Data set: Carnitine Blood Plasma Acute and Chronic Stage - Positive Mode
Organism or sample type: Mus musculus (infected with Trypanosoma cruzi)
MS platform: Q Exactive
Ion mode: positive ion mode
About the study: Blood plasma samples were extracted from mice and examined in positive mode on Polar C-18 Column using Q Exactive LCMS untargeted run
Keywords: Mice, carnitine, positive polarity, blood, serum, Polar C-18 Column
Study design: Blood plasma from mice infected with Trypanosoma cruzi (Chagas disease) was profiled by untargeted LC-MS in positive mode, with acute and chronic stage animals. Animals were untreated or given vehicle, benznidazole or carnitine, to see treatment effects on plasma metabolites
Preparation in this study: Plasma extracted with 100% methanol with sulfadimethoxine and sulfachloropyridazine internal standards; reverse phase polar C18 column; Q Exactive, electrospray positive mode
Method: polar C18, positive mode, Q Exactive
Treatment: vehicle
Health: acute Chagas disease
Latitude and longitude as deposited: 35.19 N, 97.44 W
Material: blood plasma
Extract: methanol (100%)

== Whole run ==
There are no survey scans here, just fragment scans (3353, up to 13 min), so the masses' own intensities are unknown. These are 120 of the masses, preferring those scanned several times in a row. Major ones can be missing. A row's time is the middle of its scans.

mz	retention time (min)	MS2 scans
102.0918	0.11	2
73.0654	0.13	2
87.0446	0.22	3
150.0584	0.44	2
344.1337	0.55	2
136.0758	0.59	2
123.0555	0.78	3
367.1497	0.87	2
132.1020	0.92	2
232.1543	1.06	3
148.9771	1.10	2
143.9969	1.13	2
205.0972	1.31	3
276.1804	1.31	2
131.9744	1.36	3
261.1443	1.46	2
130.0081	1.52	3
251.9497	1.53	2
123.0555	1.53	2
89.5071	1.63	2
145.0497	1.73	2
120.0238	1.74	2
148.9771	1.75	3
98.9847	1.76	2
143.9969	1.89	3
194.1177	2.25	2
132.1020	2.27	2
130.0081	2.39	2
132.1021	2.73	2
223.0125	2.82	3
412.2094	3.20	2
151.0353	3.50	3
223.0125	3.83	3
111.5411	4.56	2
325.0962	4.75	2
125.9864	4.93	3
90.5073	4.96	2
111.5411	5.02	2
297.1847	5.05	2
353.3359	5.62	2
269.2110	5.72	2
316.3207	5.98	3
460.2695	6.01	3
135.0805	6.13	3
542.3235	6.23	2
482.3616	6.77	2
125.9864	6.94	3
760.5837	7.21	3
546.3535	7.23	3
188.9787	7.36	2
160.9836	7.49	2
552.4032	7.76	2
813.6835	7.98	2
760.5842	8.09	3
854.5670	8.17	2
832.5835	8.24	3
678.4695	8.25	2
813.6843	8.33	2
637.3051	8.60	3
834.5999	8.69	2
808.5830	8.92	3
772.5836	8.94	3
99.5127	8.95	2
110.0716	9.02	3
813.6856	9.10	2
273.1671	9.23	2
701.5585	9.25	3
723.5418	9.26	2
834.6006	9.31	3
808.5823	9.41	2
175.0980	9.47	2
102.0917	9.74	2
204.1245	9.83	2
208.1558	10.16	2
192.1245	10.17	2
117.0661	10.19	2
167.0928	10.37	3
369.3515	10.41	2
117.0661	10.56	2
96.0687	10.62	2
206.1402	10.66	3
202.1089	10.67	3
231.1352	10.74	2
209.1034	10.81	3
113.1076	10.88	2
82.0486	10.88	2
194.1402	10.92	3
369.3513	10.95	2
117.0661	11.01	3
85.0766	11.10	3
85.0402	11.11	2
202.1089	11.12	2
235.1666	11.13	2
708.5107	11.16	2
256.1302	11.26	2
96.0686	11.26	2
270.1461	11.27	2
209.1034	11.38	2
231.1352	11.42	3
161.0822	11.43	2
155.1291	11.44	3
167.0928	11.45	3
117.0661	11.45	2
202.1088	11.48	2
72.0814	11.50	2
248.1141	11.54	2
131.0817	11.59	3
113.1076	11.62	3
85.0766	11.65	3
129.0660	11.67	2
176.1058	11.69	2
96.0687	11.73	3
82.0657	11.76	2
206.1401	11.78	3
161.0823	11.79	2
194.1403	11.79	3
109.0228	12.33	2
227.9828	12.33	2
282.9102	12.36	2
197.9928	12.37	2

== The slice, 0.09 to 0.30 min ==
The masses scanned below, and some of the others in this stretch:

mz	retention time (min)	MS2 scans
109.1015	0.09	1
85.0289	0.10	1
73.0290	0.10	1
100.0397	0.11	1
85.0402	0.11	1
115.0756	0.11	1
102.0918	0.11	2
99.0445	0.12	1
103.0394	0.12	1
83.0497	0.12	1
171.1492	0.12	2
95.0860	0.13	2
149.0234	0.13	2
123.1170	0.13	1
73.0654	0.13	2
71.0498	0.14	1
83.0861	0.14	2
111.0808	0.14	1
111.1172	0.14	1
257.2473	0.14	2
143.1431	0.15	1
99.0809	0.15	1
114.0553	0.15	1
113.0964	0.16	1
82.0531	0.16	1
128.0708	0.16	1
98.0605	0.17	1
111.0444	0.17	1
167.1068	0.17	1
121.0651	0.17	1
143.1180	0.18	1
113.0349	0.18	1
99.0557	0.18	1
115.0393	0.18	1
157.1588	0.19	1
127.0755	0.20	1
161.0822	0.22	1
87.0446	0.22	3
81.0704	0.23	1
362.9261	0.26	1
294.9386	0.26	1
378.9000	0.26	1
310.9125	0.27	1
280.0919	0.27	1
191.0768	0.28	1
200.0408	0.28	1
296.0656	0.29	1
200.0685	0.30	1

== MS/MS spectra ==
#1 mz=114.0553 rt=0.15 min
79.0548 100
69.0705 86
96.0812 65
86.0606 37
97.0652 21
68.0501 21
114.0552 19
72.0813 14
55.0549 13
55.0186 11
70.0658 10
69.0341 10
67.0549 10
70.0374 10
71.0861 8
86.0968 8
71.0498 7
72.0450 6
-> Likely formula C5H7NO2 ([M+H]+, ion C5H8NO2+).

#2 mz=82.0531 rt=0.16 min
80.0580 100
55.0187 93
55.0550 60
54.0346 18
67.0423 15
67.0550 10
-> By mass alone: 54.0346 C3H4N+. No confident formula. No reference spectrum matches.

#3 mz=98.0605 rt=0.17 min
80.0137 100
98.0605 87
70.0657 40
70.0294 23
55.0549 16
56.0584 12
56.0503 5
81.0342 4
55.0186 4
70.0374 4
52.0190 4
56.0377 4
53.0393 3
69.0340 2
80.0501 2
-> Ion formula probably C5H8NO+.

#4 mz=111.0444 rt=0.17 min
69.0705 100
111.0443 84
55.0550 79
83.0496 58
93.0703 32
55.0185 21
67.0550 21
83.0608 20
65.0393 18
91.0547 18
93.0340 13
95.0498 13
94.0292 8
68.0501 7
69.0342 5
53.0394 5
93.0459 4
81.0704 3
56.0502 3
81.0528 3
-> Likely formula C6H6O2 ([M+H]+, ion C6H7O2+). Estimated probability 0.85.
Candidates, with the chance of each:
- Hydroquinone, Oc1ccc(O)cc1 as [M+H]+ 0.29
- 6-hydroxyhex-4-ynoic acid, O=C(O)CCC#CCO as [M+H-H2O]+ 0.04
- not listed 0.67
Peaks:
- 53.0394 C4H5+ (loss of C2H2O2)
- 55.0185 C3H3O+ (loss of C3H4O)
- 55.0550 C4H7+ (loss of C2O2)
- 65.0393 C5H5+ (loss of CH2O2)
- 67.0550 C5H7+ (loss of CO2)
- 69.0342 C4H5O+ (loss of C2H2O)
- 83.0496 C5H7O+ (loss of CO)
- 93.0340 C6H5O+ (loss of H2O)
- 111.0443 precursor

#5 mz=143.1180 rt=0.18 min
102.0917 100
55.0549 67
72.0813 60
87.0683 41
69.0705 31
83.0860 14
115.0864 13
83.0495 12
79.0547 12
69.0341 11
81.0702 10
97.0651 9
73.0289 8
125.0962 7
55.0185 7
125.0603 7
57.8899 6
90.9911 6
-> Ion formula probably C7H15N2O+. Estimated probability 0.90.
Peaks:
- 55.0185 C3H3O+ (loss of C4H12N2)
- 55.0549 C4H7+ (loss of C3H8N2O)
- 69.0341 C4H5O+ (loss of C3H10N2)
- 69.0705 C5H9+ (loss of C2H6N2O)
- 72.0813 C4H10N+ (loss of C3H5NO)
- 79.0547 C6H7+
- 81.0702 C6H9+ (loss of CH6N2O)
- 83.0495 C5H7O+ (loss of C2H8N2)
- 83.0860 C6H11+ (loss of CH4N2O)
- 97.0651 C6H9O+ (loss of CH6N2)
- 102.0917 C5H12NO+ (loss of C2H3N)
- 115.0864 C5H11N2O+ (loss of C2H4)

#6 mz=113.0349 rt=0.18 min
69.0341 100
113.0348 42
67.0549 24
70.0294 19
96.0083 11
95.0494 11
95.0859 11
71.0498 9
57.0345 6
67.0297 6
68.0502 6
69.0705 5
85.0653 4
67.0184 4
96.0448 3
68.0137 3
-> [M+H]+ of C4H4N2O2; best candidate, uncertain: Uracil, O=c1cc[nH]c(=O)[nH]1.

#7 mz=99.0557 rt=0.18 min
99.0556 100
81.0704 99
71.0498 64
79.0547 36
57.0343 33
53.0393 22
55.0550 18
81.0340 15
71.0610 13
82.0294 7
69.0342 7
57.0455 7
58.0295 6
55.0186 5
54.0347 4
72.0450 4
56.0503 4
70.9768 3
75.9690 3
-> Ion formula probably C4H7N2O+. Another ion of the same compound would help confirm this.

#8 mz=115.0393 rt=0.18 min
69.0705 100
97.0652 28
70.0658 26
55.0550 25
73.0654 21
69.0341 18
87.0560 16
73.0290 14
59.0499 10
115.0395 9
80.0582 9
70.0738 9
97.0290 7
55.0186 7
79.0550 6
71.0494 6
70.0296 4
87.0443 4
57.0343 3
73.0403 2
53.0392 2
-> Neutral losses: C2H2O to 73.0290, CH2O2 to 69.0341. By mass alone: 97.0290 C5H5O2+, 73.0290 C3H5O2+, 71.0494 C4H7O+, 69.0341 C4H5O+, 59.0499 C3H7O+, 55.0550 C4H7+, 55.0186 C3H3O+. No confident formula. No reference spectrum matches.

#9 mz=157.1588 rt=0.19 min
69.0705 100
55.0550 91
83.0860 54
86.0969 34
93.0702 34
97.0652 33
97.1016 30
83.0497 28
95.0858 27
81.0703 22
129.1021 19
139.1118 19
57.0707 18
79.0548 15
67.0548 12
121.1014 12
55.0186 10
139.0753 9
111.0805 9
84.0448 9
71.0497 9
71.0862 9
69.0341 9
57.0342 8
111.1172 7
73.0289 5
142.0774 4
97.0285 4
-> By mass alone: 111.1172 C8H15+, 97.1016 C7H13+, 86.0969 C5H12N+, 83.0860 C6H11+, 71.0862 C5H11+, 71.0497 C4H7O+, 69.0705 C5H9+, 57.0707 C4H9+, 57.0342 C3H5O+, 55.0550 C4H7+. Possible markers: 86.0969 (leucine or isoleucine immonium). No confident formula. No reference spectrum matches.

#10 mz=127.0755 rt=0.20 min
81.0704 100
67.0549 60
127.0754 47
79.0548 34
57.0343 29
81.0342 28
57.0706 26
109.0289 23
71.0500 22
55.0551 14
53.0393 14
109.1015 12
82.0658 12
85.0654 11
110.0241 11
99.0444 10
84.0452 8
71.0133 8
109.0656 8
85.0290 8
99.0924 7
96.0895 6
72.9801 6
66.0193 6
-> Likely formula C7H10O2 ([M+H]+, ion C7H11O2+). Estimated probability 0.84.
Peaks:
- 53.0393 C4H5+ (loss of C3H6O2)
- 55.0551 C4H7+ (loss of C3H4O2)
- 57.0343 C3H5O+ (loss of C4H6O)
- 57.0706 C4H9+ (loss of C3H2O2)
- 67.0549 C5H7+ (loss of C2H4O2)
- 71.0133 C3H3O2+ (loss of C4H8)
- 71.0500 C4H7O+ (loss of C3H4O)
- 79.0548 C6H7+ (loss of CH4O2)
- 81.0342 C5H5O+ (loss of C2H6O)
- 81.0704 C6H9+ (loss of CH2O2)
- 85.0290 C4H5O2+ (loss of C3H6)
- 85.0654 C5H9O+ (loss of C2H2O)
- 99.0444 C5H7O2+ (loss of C2H4)
- 109.0656 C7H9O+ (loss of H2O)
- 127.0754 precursor

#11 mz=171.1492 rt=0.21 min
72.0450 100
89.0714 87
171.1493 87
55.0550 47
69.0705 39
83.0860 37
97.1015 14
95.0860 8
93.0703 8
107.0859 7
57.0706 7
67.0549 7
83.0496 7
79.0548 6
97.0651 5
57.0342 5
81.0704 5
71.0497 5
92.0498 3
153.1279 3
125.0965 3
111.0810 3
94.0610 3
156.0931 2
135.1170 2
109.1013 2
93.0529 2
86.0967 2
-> Likely formula C9H18N2O ([M+H]+, ion C9H19N2O+). Estimated probability 0.88.
Candidates for C9H18N2O [M+H]+, with the chance of each:
- 3-Cyclohexyl-1,1-dimethylurea, CN(C)C(=O)NC1CCCCC1 0.24
- not listed 0.76
Peaks:
- 55.0550 C4H7+ (loss of C5H12N2O)
- 57.0342 C3H5O+ (loss of C6H14N2)
- 57.0706 C4H9+ (loss of C5H10N2O)
- 67.0549 C5H7+ (loss of C4H12N2O)
- 69.0705 C5H9+ (loss of C4H10N2O)
- 71.0497 C4H7O+ (loss of C5H12N2)
- 72.0450 C3H6NO+ (loss of C6H13N)
- 79.0548 C6H7+
- 81.0704 C6H9+ (loss of C3H10N2O)
- 83.0496 C5H7O+ (loss of C4H12N2)
- 83.0860 C6H11+ (loss of C3H8N2O)
- 89.0714 C3H9N2O+ (loss of C6H10)
- 93.0703 C7H9+
- 95.0860 C7H11+ (loss of C2H8N2O)
- 97.0651 C6H9O+ (loss of C3H10N2)
- 97.1015 C7H13+ (loss of C2H6N2O)
- 107.0859 C8H11+
- 171.1493 precursor

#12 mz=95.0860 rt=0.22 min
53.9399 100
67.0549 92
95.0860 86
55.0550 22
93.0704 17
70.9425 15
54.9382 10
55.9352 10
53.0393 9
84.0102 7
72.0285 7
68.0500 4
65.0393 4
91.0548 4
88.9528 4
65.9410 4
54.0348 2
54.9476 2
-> The ion is C7H11+. This scan alone may not settle the call.

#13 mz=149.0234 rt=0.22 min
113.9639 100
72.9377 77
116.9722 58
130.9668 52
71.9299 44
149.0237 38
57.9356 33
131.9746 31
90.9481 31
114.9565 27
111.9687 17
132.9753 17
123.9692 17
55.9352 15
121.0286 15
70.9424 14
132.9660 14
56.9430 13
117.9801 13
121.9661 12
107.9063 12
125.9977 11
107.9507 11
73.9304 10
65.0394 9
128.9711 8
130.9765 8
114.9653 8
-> Likely inorganic or metal-containing ion. Estimated probability 0.80.

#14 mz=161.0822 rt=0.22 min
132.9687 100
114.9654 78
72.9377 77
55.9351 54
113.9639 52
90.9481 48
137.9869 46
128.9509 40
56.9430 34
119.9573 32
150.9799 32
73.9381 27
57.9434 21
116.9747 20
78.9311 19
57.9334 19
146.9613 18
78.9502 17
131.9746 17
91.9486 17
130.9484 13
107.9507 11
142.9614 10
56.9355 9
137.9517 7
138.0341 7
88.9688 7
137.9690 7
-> Ion formula probably C8H9N4+. This scan alone may not settle the call. Some main peaks are unassigned, so the spectrum may be mixed.

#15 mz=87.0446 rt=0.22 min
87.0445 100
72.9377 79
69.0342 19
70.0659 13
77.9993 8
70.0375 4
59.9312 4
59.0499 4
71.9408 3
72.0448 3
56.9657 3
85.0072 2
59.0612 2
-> Neutral losses: H2O to 69.0342. By mass alone: 69.0342 C4H5O+. No confident formula. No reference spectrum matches.

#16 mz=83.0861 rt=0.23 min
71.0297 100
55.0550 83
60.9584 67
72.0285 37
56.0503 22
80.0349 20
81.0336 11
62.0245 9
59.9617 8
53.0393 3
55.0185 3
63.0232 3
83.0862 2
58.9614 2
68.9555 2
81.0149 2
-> Neutral losses: C2H4 to 55.0550. By mass alone: 55.0550 C4H7+. No confident formula. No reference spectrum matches.

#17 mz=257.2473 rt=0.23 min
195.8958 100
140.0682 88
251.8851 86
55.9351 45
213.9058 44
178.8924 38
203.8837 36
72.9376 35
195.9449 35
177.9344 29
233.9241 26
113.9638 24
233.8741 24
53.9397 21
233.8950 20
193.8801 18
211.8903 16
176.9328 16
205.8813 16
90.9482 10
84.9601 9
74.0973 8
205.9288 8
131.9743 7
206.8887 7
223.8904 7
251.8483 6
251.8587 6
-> Likely inorganic or metal-containing ion. Estimated probability 0.80.

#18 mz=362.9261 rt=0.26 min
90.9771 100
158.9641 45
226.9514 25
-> Likely salt cluster ion. Estimated probability 0.80.

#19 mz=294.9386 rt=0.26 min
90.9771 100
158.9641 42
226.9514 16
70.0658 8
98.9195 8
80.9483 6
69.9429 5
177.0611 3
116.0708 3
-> Likely salt cluster ion. Estimated probability 0.80.

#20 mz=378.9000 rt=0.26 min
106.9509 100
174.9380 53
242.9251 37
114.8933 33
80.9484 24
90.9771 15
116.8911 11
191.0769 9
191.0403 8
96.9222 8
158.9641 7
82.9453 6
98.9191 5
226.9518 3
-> Likely inorganic or metal-containing ion. Estimated probability 0.80.

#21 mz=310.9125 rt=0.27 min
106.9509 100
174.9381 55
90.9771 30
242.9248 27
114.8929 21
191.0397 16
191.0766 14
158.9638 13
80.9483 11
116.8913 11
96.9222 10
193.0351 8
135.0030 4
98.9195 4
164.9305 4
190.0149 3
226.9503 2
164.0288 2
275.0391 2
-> Likely inorganic or metal-containing ion. Estimated probability 0.80.

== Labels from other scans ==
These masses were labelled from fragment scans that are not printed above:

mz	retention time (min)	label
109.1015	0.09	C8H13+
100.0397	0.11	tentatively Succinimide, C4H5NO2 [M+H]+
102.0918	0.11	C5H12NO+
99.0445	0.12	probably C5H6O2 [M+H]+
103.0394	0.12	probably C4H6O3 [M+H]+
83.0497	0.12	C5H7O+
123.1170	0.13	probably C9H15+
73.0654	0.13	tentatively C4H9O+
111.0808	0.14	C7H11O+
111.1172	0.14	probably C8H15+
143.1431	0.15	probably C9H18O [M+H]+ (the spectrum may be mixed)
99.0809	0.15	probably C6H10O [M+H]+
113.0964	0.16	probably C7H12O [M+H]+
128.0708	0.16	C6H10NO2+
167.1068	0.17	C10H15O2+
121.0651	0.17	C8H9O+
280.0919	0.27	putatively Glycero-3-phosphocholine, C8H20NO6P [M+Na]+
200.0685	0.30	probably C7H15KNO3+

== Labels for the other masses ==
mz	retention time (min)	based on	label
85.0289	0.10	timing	probably [M+H-H2O]+ of the molecule that gives 103.0394 (C4H6O3)
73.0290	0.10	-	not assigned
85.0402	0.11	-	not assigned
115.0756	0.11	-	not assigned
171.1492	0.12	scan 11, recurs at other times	probably C9H18N2O [M+H]+ (perhaps background, or a peak's tail)
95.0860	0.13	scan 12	probably C7H11+
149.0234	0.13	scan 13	probably an inorganic or metal-containing ion
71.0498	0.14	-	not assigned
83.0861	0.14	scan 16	not assigned
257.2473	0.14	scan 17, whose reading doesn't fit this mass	not assigned
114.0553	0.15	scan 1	probably C5H7NO2 [M+H]+
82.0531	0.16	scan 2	not assigned
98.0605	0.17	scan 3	tentatively C5H8NO+
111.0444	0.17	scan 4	probably C6H6O2 [M+H]+
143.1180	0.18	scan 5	tentatively C7H15N2O+
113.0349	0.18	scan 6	tentatively Uracil, C4H4N2O2 [M+H]+
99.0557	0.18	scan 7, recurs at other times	tentatively C4H7N2O+ (perhaps background, or a peak's tail)
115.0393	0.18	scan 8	not assigned
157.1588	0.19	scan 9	not assigned
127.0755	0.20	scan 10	probably C7H10O2 [M+H]+
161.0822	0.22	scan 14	tentatively C8H9N4+ (the spectrum may be mixed)
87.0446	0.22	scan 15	not assigned
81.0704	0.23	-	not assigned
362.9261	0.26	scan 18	probably a salt cluster ion
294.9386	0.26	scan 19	probably a salt cluster ion
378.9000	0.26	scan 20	probably an inorganic or metal-containing ion
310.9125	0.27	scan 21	probably an inorganic or metal-containing ion
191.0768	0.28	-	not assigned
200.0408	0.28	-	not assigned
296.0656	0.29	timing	probably [M+K]+ of the molecule that gives 280.0919 (putatively Glycero-3-phosphocholine)

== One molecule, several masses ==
- At 0.12 min, 2 masses probably come from one molecule, C4H6O3: 103.0394 [M+H]+ and 85.0289 [M+H-H2O]+.
- At 0.27 min, 2 masses probably come from one molecule, putatively Glycero-3-phosphocholine (C8H20NO6P): 280.0919 [M+Na]+ and 296.0656 [M+K]+.